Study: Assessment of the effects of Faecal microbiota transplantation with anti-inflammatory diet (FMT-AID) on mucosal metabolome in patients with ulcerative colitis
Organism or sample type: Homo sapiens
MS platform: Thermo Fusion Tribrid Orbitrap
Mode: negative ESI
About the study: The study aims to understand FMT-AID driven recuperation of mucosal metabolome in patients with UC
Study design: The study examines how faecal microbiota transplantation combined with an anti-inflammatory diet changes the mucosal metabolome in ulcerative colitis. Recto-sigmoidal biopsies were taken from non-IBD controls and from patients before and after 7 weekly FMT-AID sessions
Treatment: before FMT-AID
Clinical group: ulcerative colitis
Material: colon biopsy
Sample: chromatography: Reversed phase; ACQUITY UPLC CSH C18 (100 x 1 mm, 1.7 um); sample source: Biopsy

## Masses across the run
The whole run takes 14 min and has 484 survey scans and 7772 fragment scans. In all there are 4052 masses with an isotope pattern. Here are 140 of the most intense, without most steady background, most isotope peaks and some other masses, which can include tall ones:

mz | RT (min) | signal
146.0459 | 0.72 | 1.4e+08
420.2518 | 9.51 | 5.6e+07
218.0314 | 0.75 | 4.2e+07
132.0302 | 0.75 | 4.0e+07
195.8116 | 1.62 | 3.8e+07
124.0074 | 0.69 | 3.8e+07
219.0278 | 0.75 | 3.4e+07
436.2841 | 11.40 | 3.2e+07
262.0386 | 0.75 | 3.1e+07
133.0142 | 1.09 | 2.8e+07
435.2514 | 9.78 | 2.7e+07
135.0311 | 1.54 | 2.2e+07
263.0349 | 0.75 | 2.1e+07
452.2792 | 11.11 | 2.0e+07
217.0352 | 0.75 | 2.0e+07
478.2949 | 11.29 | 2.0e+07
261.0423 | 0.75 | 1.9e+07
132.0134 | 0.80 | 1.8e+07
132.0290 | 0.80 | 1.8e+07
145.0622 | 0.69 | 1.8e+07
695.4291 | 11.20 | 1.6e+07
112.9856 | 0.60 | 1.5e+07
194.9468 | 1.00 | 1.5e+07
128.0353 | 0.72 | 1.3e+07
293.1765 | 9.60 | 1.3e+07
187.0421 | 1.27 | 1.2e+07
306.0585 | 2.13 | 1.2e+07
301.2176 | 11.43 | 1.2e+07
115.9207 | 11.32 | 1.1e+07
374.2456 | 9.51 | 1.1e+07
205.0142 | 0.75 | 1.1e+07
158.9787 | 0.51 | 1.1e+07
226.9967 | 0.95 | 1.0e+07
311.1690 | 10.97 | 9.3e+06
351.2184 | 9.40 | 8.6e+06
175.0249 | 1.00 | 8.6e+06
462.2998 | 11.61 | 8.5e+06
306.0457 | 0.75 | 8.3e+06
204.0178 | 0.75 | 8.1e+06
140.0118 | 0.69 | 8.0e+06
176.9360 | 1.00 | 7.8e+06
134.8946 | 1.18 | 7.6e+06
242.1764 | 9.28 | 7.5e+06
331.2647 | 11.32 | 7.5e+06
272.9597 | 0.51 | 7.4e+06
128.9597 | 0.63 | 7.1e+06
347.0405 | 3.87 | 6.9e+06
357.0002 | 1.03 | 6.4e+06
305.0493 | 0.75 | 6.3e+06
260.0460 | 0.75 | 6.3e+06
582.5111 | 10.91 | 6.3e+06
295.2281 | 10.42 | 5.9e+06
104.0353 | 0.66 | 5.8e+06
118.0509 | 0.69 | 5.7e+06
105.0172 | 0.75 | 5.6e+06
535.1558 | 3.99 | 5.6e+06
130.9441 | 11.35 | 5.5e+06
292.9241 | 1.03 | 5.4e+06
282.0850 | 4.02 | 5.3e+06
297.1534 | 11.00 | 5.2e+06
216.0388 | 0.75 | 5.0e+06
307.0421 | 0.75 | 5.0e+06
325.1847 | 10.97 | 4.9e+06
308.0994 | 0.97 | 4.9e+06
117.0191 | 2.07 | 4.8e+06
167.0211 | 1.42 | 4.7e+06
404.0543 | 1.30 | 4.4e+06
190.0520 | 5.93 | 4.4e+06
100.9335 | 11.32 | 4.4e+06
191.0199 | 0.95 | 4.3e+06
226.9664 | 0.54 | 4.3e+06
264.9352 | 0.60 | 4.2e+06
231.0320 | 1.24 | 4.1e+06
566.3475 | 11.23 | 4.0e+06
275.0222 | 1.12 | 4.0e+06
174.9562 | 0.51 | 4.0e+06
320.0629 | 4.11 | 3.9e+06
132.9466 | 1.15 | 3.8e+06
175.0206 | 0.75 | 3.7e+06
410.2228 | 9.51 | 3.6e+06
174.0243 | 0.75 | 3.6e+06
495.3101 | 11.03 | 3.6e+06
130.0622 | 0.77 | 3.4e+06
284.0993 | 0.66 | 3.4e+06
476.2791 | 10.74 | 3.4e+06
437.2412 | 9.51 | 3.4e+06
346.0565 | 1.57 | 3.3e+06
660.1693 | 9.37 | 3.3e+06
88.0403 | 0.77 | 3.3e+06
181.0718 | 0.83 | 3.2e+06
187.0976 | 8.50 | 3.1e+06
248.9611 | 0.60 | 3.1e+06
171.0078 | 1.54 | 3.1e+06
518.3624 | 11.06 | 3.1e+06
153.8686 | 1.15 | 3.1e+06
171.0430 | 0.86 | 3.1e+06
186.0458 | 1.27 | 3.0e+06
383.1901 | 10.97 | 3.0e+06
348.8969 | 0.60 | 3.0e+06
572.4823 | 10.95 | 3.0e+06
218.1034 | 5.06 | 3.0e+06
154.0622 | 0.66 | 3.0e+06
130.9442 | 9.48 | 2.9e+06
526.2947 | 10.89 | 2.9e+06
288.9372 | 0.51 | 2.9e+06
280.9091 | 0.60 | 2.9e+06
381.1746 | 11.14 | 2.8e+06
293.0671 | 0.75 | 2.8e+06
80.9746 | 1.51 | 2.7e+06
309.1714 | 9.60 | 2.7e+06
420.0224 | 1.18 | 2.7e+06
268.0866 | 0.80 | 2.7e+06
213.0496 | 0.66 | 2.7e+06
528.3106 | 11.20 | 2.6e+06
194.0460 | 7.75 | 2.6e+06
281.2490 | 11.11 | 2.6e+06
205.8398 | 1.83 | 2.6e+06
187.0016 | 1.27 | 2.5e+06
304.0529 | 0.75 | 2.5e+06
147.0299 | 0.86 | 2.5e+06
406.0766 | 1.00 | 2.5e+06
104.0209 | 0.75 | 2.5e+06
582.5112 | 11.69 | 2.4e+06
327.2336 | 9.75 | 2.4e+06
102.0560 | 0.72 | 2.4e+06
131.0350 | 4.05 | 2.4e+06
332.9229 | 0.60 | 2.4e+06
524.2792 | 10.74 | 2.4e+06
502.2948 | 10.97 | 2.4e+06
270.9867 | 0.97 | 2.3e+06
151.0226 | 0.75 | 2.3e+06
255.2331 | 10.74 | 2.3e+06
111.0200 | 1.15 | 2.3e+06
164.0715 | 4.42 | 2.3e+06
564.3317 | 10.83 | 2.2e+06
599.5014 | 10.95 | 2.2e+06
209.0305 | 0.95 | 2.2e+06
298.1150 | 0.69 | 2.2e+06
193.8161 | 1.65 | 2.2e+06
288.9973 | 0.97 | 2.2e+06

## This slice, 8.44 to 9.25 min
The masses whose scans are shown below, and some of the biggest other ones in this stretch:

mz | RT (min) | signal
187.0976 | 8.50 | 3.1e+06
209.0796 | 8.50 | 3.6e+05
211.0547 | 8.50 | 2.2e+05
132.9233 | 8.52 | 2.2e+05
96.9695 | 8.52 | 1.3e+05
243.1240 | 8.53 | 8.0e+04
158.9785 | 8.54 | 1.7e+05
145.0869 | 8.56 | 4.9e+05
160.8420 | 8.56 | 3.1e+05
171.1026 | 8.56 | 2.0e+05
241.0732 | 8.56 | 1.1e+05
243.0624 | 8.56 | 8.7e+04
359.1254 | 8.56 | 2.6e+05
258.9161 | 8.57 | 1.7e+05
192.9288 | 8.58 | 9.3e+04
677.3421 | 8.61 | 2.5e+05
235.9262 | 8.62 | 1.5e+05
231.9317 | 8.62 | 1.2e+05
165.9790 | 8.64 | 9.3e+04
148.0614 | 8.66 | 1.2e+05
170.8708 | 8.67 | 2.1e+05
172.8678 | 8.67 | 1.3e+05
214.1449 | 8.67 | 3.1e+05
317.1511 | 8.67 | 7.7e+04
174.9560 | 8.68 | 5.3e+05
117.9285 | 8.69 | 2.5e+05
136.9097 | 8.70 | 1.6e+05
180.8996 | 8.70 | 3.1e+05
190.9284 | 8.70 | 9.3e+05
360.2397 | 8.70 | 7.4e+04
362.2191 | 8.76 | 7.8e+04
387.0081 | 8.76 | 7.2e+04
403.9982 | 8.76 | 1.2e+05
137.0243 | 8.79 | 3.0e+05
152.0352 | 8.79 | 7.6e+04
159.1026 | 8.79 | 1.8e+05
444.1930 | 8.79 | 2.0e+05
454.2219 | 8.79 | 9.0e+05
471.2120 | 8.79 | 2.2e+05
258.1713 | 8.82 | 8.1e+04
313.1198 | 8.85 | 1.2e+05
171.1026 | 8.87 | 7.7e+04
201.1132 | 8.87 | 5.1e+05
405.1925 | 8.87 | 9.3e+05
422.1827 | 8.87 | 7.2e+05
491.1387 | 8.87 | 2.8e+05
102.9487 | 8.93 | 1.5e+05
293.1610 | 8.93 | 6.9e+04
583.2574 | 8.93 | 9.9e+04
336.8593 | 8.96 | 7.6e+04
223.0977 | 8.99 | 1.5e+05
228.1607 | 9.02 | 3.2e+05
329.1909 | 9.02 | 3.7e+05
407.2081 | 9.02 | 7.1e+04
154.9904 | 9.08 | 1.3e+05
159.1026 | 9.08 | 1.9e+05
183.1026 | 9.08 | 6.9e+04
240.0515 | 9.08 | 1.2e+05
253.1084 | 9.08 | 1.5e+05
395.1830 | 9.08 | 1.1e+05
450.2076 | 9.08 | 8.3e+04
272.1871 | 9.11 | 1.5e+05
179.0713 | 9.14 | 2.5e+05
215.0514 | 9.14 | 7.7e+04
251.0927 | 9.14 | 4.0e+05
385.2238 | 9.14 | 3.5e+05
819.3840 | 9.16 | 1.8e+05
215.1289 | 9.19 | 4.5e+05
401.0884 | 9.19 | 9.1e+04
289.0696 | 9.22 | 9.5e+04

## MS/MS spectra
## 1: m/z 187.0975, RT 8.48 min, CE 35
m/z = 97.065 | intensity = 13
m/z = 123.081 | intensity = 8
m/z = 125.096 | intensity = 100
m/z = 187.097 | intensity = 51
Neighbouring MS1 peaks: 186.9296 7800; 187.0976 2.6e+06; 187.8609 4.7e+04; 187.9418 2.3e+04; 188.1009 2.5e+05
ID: [M-H]- of C9H16O4: Azelaic acid, O=C(O)CCCCCCCC(=O)O.
Ranked candidates for C9H16O4 [M-H]-:
Azelaic acid, O=C(O)CCCCCCCC(=O)O, p=0.91
none of these, p=0.09
Peak formulas, by exact mass:
187.097: precursor
125.096: C8H13O- (loss of CH2O3)
123.081: C8H11O- (loss of CH2O2 + H2O)
97.065: C6H9O- (loss of C3H6O3)

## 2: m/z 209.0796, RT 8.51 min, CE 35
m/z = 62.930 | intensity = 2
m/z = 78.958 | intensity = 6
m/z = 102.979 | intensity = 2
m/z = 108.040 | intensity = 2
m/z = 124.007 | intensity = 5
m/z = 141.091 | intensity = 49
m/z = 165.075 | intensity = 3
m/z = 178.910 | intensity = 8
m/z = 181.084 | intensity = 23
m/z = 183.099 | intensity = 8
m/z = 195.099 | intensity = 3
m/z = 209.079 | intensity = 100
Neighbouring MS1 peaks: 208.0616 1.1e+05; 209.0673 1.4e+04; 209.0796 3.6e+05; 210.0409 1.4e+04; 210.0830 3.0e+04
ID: Appears at about the same time as scan 1, and the two masses fit one molecule, C9H16O4, as [M-H]- there and [M+Na-2H]- here. So this ion is probably C9H14NaO4-.
Peak formulas, by exact mass:
209.079: precursor
181.084: C8H14NaO3- (loss of CO)
141.091: C8H13O2- (loss of CHNaO2)

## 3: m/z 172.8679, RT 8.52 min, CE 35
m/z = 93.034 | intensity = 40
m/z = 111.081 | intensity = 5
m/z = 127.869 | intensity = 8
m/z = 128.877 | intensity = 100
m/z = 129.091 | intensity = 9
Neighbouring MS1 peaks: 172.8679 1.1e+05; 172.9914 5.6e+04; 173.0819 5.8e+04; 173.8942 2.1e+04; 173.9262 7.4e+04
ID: Likely inorganic or metal-containing ion. The spectrum may be mixed.

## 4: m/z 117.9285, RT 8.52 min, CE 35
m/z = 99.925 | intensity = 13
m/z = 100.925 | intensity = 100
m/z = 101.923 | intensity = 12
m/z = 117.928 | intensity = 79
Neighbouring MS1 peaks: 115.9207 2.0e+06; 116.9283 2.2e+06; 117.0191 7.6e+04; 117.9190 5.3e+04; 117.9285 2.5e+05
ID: Likely inorganic or metal-containing ion. This scan alone may not settle the call.

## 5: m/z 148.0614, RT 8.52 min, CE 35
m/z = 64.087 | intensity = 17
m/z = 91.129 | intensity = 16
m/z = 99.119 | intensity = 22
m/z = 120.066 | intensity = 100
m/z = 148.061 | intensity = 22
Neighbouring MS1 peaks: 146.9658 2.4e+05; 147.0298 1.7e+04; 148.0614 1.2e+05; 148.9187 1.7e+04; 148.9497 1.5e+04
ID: Ion formula probably C5H10NO4-.
Peak formulas, by exact mass:
148.061: precursor
120.066: C4H10NO3- (loss of CO)

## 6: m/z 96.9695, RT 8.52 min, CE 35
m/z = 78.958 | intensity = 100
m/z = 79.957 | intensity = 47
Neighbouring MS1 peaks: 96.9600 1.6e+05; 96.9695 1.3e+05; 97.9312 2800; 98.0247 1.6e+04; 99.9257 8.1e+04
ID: Ion formula probably CH2ClO3-. This scan alone may not settle the call. The spectrum may be mixed.
Ranked candidates for CH3ClO3 [M-H]-:
chloromethanetriol, OC(O)(O)Cl, p=0.26
none of these, p=0.74
Peak formulas, by exact mass:
78.958: CClO2- (loss of H2O)

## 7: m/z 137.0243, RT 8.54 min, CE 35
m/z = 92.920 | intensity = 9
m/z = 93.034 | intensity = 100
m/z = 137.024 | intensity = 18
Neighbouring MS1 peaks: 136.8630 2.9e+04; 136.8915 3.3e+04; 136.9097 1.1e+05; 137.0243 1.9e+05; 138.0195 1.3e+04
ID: C7H5O3-; most likely C7H6O3 as [M-H]-. No structure assigned. This scan alone may not settle the call. The spectrum may be mixed.
Ranked candidates for C7H6O3 [M-H]-:
Salicylic acid, O=C(O)c1ccccc1O, p=0.37
4-Hydroxybenzoic acid, O=C(O)c1ccc(O)cc1, p=0.08
3-(furan-3-yl)prop-2-enoic acid, O=C(O)C=Cc1ccoc1, p=0.03
none of these, p=0.52
Peak formulas, by exact mass:
137.024: precursor
93.034: C6H5O- (loss of CO2)

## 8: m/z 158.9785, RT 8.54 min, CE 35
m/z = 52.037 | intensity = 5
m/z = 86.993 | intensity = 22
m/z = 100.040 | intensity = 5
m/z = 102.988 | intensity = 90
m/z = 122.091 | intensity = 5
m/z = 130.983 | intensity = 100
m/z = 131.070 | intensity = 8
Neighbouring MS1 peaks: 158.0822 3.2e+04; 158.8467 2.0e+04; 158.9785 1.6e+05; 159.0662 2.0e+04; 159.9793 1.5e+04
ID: Likely magnesium adduct ion: MgC3H3O6-.

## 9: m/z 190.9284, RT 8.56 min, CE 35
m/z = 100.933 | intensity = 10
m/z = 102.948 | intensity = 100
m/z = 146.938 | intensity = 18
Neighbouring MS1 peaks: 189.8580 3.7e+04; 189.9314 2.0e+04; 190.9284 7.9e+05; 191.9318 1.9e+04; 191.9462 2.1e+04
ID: Likely inorganic or metal-containing ion.

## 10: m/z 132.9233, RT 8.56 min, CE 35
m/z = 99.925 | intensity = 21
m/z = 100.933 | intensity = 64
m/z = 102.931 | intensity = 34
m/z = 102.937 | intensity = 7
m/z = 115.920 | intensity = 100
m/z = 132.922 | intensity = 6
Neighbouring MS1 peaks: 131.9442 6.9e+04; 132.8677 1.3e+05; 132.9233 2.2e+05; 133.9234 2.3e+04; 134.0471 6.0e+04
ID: Likely inorganic or metal-containing ion.

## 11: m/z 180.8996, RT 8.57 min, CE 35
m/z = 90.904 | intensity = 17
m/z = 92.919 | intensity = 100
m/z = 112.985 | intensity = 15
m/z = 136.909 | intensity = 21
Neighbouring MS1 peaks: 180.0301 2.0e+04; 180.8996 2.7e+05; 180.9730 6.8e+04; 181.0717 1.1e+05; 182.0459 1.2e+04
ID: Likely inorganic or metal-containing ion.

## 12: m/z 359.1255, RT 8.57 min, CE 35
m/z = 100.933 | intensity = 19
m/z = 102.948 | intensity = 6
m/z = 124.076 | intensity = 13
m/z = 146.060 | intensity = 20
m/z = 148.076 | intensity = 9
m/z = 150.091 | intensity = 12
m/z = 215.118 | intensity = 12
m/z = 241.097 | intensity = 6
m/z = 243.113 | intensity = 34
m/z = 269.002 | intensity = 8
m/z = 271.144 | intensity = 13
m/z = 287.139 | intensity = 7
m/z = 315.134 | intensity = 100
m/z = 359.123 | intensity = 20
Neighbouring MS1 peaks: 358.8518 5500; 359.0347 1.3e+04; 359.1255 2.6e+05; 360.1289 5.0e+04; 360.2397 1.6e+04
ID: C18H19N2O6-; most likely C18H20N2O6 as [M-H]-. No structure assigned. Likely class: Tetrapyrroles and derivatives.
Ranked candidates for C18H20N2O6 [M-H]-:
CC1=C(CCC(=O)O)C(=Cc2[nH]c(C=O)c(C)c2CCC(=O)O)NC1=O (in silico), p=0.12
none of these, p=0.88
Peak formulas, by exact mass:
359.123: precursor
315.134: C17H19N2O4- (loss of CO2)
287.139: C16H19N2O3- (loss of C2O3)
271.144: C16H19N2O2- (loss of C2O4)
243.113: C14H15N2O2-
241.097: C14H13N2O2-
215.118: C13H15N2O-
150.091: C9H12NO-
148.076: C9H10NO-
146.060: C9H8NO-
124.076: C7H10NO-

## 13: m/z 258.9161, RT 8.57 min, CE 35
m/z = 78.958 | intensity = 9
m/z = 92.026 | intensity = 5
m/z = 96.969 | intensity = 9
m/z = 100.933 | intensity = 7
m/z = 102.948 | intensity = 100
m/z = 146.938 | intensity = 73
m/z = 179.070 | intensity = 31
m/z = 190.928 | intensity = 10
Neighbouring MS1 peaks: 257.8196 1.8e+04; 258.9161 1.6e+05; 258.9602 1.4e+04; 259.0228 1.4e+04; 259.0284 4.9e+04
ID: Likely inorganic or metal-containing ion.

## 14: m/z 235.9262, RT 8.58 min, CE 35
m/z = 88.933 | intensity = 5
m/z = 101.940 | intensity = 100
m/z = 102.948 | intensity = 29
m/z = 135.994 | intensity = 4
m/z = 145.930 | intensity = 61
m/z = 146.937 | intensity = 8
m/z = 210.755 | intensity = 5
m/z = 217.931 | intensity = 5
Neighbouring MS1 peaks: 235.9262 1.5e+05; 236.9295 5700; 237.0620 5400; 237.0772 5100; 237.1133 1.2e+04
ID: Likely inorganic or metal-containing ion.

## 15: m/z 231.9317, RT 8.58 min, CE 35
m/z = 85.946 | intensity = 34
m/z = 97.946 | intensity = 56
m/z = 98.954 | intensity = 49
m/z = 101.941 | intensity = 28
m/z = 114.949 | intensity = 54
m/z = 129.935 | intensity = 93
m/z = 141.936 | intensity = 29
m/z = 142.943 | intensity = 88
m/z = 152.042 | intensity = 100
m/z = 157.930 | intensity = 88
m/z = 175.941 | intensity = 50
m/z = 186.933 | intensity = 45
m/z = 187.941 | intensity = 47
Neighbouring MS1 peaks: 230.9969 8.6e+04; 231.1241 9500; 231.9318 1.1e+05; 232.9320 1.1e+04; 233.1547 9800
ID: Likely inorganic or metal-containing ion.

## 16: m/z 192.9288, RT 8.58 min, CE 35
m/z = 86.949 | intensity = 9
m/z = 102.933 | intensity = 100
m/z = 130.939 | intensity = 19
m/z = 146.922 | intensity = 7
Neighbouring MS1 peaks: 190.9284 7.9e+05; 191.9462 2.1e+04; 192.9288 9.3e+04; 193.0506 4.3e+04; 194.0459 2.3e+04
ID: Likely inorganic or metal-containing ion.

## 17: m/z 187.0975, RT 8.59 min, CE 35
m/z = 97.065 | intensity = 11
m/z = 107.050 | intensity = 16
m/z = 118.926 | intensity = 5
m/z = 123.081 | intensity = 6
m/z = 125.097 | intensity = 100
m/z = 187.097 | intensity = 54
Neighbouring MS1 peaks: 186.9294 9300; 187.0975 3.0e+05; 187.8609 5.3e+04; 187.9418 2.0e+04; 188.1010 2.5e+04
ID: [M-H]- of C9H16O4, probably Azelaic acid, O=C(O)CCCCCCCC(=O)O. Likely class: Fatty Acyls.
Ranked candidates for C9H16O4 [M-H]-:
Azelaic acid, O=C(O)CCCCCCCC(=O)O, p=0.89
none of these, p=0.11
Peak formulas, by exact mass:
187.097: precursor
125.097: C8H13O- (loss of CH2O3)
123.081: C8H11O- (loss of CH2O2 + H2O)
107.050: C7H7O-
97.065: C6H9O- (loss of C3H6O3)

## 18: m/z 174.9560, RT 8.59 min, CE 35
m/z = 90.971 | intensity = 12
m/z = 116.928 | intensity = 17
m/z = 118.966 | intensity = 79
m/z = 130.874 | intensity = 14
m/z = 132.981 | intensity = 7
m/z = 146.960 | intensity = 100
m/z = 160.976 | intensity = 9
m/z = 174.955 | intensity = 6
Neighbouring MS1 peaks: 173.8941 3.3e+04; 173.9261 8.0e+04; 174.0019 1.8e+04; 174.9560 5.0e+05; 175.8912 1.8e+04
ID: Likely calcium adduct ion: CaC3H3O6-.

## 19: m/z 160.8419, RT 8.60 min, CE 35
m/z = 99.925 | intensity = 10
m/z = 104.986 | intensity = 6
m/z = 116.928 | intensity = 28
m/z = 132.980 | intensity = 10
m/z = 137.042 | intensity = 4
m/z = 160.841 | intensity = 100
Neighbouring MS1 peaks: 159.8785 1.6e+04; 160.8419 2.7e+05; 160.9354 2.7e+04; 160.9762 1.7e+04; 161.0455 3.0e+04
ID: Likely inorganic or metal-containing ion. This scan alone may not settle the call.

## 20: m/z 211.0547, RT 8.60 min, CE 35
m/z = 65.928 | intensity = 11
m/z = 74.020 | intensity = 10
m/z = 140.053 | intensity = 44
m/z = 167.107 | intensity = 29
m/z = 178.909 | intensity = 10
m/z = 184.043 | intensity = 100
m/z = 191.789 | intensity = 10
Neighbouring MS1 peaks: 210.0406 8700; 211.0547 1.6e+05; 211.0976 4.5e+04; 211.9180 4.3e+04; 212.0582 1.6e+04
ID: Ion formula probably C9H11N2O2S-. This scan alone may not settle the call.
Peak formulas, by exact mass:
184.043: C8H10NO2S- (loss of HCN)
140.053: C7H10NS- (loss of C2HNO2)

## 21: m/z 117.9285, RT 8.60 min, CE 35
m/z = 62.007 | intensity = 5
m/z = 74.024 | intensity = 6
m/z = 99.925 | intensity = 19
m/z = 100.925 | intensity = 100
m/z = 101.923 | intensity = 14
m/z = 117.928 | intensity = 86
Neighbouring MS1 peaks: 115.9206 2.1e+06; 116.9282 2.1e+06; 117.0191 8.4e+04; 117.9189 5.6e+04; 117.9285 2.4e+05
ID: Likely inorganic or metal-containing ion. This scan alone may not settle the call.

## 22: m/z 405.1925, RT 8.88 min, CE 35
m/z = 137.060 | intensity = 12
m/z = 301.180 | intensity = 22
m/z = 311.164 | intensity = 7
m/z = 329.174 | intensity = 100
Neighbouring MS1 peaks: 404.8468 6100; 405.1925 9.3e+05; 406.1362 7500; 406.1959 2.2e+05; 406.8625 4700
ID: Level 2: Cortisone | C21H28O5 | [M+HCOO]- | CC12CCC(=O)C=C1CCC1C2C(=O)CC2(C)C1CCC2(O)C(=O)CO.
Peak formulas, by exact mass:
329.174: C20H25O4- (loss of C2H4O3)
311.164: C20H23O3- (loss of C2H6O4)
301.180: C19H25O3-
137.060: C8H9O2-

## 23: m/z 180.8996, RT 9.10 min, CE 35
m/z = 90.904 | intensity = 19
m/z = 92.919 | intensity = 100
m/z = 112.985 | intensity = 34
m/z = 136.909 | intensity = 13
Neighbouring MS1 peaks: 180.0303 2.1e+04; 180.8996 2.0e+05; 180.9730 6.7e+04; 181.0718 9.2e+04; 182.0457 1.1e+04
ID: Likely inorganic or metal-containing ion.

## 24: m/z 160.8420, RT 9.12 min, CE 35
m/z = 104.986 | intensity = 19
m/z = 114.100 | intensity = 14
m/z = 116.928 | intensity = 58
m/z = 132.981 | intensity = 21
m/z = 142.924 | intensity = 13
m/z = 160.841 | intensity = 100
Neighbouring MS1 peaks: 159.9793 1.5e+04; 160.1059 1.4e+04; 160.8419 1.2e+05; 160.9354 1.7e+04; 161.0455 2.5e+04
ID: Likely inorganic or metal-containing ion.

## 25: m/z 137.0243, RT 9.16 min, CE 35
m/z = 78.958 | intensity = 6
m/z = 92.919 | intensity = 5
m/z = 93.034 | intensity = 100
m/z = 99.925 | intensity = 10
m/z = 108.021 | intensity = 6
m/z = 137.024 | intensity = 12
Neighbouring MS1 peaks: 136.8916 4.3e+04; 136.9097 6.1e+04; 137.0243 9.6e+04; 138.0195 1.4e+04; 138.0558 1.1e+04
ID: C7H5O3-; most likely C7H6O3 as [M-H]-. No structure assigned. This scan alone may not settle the call. The spectrum may be mixed.
Ranked candidates for C7H6O3 [M-H]-:
Salicylic acid, O=C(O)c1ccccc1O, p=0.32
4-Hydroxybenzoic acid, O=C(O)c1ccc(O)cc1, p=0.13
none of these, p=0.55
Peak formulas, by exact mass:
137.024: precursor
93.034: C6H5O- (loss of CO2)

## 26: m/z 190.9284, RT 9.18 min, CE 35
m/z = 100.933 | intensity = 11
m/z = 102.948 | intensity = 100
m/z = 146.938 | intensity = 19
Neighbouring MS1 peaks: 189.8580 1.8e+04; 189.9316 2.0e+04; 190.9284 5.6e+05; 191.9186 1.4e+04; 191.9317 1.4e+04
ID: Likely inorganic or metal-containing ion.

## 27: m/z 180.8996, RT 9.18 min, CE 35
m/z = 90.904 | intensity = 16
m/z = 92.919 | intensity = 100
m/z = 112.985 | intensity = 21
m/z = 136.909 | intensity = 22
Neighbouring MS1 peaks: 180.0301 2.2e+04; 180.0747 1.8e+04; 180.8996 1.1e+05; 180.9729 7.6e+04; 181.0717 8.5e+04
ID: Likely inorganic or metal-containing ion. The spectrum may be mixed.

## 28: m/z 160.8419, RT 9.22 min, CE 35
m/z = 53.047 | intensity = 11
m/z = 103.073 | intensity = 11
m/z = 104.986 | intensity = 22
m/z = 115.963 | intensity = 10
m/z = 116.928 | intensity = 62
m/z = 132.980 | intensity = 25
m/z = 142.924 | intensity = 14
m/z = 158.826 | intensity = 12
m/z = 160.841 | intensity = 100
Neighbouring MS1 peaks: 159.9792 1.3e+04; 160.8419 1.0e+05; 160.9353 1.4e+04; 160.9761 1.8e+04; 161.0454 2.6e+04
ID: Likely inorganic or metal-containing ion.

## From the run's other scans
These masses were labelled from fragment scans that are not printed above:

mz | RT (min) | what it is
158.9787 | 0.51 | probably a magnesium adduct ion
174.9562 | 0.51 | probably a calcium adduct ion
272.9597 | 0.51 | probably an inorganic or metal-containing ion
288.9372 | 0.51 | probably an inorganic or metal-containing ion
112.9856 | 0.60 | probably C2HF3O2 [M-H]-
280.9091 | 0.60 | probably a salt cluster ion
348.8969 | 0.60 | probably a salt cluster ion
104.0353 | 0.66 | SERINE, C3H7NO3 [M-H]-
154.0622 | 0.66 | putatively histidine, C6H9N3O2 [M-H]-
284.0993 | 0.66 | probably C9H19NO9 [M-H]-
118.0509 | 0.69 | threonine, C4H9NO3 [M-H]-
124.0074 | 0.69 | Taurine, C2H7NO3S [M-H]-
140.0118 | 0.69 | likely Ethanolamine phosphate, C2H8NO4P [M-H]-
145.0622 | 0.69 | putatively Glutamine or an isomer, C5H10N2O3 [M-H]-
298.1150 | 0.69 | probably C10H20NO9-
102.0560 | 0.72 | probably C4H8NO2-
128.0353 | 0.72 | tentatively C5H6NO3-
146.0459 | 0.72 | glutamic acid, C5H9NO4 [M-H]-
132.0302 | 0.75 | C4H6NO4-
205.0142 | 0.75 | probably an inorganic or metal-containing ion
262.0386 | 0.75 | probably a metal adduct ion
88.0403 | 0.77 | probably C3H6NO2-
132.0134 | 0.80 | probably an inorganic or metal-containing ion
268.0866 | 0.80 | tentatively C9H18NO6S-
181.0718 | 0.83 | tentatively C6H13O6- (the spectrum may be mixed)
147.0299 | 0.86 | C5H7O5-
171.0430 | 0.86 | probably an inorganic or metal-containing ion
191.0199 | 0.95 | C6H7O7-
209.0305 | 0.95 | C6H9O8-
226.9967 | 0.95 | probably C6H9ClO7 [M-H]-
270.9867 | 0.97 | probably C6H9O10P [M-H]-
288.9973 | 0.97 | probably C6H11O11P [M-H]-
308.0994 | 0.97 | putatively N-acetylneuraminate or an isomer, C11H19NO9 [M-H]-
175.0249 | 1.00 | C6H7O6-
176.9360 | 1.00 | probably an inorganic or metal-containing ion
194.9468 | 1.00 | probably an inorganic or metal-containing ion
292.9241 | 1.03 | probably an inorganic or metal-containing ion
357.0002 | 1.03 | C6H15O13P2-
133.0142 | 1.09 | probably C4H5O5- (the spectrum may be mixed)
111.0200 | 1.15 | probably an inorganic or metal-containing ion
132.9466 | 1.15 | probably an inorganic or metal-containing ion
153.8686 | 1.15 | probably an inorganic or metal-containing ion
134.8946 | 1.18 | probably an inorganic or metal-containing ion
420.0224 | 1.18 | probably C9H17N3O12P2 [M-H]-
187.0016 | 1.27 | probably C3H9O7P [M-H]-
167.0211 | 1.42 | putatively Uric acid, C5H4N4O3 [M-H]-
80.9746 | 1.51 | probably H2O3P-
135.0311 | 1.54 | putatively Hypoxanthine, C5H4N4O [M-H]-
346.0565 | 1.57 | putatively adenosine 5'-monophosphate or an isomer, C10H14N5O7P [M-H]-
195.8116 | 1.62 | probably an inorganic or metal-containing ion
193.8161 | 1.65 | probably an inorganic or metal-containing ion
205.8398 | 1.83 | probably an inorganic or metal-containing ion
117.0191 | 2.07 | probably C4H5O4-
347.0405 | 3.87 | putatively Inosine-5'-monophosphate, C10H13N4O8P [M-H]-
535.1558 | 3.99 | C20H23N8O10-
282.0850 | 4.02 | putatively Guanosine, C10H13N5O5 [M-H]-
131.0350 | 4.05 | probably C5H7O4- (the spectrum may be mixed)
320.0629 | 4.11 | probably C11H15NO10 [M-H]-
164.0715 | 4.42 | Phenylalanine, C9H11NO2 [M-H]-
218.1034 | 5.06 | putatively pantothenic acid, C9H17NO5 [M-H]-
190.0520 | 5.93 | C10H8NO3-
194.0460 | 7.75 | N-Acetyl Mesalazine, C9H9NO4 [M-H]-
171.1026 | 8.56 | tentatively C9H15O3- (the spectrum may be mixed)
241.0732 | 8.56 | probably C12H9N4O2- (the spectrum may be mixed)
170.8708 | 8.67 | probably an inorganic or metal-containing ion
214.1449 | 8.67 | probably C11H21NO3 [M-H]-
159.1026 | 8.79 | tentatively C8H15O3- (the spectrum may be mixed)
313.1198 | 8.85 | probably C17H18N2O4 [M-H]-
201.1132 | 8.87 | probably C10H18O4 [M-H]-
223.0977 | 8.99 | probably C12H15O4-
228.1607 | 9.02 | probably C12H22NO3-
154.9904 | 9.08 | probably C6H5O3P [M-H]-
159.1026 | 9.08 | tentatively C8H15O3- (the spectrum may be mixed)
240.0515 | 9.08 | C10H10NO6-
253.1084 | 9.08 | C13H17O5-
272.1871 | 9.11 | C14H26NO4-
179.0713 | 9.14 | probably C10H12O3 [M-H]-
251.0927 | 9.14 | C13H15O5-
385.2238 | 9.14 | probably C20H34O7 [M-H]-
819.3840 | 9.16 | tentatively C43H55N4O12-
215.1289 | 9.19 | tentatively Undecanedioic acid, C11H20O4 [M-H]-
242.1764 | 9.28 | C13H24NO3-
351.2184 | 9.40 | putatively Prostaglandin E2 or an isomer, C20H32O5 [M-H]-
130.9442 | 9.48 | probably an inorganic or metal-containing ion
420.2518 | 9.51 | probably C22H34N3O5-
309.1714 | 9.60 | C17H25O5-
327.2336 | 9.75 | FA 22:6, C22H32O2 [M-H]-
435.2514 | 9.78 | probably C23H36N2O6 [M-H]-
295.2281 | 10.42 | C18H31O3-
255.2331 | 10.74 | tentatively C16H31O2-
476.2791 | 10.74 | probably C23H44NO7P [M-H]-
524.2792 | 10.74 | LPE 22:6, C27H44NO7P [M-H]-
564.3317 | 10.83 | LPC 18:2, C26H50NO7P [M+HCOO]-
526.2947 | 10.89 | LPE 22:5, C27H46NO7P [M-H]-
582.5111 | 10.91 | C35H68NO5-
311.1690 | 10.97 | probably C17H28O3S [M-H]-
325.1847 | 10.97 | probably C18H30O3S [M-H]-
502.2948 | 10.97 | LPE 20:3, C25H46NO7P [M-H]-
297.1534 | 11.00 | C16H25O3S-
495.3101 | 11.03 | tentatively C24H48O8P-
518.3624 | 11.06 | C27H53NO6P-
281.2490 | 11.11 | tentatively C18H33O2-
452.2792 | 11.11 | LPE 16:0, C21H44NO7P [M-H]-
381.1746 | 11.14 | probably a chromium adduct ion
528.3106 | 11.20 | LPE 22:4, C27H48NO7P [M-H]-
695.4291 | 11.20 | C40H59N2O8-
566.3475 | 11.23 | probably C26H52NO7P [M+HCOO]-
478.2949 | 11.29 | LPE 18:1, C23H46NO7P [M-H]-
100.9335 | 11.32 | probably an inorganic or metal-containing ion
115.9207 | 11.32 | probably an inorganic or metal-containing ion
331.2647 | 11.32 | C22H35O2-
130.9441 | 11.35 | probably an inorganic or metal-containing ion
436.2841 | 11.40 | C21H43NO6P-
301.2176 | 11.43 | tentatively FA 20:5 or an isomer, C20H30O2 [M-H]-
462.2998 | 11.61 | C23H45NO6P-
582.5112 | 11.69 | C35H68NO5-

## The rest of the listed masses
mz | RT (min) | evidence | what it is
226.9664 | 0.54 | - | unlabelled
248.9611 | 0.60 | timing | probably [2M+Na-2H]- of the molecule that gives 112.9856 (C2HF3O2)
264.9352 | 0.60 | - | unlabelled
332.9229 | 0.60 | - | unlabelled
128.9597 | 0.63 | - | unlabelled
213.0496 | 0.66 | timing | probably [M-H+HCOONa]- of the molecule that gives 145.0622 (putatively Glutamine or an isomer)
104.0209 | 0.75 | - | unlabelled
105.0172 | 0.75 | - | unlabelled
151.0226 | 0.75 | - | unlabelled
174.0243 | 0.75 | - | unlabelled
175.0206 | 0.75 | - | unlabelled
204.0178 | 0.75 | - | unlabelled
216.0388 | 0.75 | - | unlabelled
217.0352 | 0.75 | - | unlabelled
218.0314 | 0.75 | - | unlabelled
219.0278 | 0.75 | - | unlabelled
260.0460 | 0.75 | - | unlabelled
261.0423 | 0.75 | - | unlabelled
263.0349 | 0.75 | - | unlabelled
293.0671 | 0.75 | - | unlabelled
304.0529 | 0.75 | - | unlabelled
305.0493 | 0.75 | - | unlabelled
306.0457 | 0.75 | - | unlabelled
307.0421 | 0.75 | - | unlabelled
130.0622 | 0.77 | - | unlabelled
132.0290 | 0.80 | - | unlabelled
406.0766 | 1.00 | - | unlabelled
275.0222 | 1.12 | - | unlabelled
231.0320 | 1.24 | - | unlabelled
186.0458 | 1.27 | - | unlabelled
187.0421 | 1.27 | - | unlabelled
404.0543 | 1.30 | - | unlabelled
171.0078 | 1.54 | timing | probably [M+Cl]- of the molecule that gives 135.0311 (putatively Hypoxanthine)
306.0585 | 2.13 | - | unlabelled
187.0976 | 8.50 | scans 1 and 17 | Azelaic acid, C9H16O4 [M-H]-
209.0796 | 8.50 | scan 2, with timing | probably [M+Na-2H]- of the molecule that gives 187.0976 (Azelaic acid)
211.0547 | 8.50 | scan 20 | tentatively C9H11N2O2S-
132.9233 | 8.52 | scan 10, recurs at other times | probably an inorganic or metal-containing ion (perhaps background, or a peak's tail)
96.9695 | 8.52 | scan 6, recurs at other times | tentatively CH2ClO3- (the spectrum may be mixed) (perhaps background, or a peak's tail)
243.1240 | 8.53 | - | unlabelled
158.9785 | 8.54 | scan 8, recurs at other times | probably a magnesium adduct ion (perhaps background, or a peak's tail)
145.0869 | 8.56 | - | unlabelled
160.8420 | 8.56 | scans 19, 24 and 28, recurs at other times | probably an inorganic or metal-containing ion (perhaps background, or a peak's tail)
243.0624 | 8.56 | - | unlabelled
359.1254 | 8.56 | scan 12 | probably C18H20N2O6 [M-H]-
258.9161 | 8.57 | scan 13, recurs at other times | probably an inorganic or metal-containing ion (perhaps background, or a peak's tail)
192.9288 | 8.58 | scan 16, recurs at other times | probably an inorganic or metal-containing ion (perhaps background, or a peak's tail)
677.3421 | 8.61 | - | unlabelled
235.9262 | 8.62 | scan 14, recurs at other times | probably an inorganic or metal-containing ion (perhaps background, or a peak's tail)
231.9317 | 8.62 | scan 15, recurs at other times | probably an inorganic or metal-containing ion (perhaps background, or a peak's tail)
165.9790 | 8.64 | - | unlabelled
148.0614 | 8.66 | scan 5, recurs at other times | tentatively C5H10NO4- (perhaps background, or a peak's tail)
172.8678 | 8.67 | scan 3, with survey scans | probably an isotope peak of 170.8708
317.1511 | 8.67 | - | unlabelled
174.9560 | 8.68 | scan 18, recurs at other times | probably a calcium adduct ion (perhaps background, or a peak's tail)
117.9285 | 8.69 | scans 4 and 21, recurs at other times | probably an inorganic or metal-containing ion (perhaps background, or a peak's tail)
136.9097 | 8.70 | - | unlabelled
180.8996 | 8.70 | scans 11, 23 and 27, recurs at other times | probably an inorganic or metal-containing ion (perhaps background, or a peak's tail)
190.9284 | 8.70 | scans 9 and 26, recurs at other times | probably an inorganic or metal-containing ion (perhaps background, or a peak's tail)
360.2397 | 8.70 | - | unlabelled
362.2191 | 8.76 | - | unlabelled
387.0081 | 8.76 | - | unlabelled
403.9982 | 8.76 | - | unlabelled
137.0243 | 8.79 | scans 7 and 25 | probably C7H6O3 [M-H]- (the spectrum may be mixed)
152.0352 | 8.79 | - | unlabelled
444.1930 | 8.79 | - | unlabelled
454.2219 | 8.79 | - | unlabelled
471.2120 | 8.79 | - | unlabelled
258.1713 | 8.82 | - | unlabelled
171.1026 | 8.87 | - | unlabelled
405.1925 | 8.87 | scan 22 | putatively Cortisone, C21H28O5 [M+HCOO]-
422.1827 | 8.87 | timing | probably [M+NO3]- of the molecule that gives 405.1925 (putatively Cortisone)
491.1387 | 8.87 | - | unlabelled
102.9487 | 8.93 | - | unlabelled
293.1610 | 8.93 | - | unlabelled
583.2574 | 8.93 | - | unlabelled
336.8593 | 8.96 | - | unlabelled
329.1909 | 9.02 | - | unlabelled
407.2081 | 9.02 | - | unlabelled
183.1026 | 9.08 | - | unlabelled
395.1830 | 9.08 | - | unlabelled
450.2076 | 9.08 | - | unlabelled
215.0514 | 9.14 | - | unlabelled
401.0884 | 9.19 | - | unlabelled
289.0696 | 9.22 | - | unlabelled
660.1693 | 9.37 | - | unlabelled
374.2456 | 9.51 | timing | probably [M-H]- of the molecule that gives 420.2518 (C21H33N3O3)
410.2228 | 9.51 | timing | probably [M+Cl]- of the molecule that gives 420.2518 (C21H33N3O3)
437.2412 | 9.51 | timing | probably [M+NO3]- of the molecule that gives 420.2518 (C21H33N3O3)
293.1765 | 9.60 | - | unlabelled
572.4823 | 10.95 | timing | probably [M+Cl]- of the molecule that gives 582.5111 (C34H67NO3)
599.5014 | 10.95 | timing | probably [M+NO3]- of the molecule that gives 582.5111 (C34H67NO3)
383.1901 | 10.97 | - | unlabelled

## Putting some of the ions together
- At 0.60 min, 2 masses probably come from one molecule, C2HF3O2: 112.9856 [M-H]- and 248.9611 [2M+Na-2H]-.
- At 0.69 min, 2 masses probably come from one molecule, putatively Glutamine or an isomer (C5H10N2O3): 145.0622 [M-H]- and 213.0496 [M-H+HCOONa]-.
- At 1.54 min, 2 masses probably come from one molecule, putatively Hypoxanthine (C5H4N4O): 135.0311 [M-H]- and 171.0078 [M+Cl]-.
- At 8.50 min, 2 masses probably come from one molecule, Azelaic acid (C9H16O4): 187.0976 [M-H]- and 209.0796 [M+Na-2H]-.
- At 8.87 min, 2 masses probably come from one molecule, putatively Cortisone (C21H28O5): 405.1925 [M+HCOO]- and 422.1827 [M+NO3]-.
- At 9.51 min, 4 masses probably come from one molecule, C21H33N3O3: 420.2518 [M+HCOO]-, 374.2456 [M-H]-, 410.2228 [M+Cl]- and 437.2412 [M+NO3]-.
- At 10.91 min, 3 masses probably come from one molecule, C34H67NO3: 582.5111 [M+HCOO]-, 572.4823 [M+Cl]- and 599.5014 [M+NO3]-.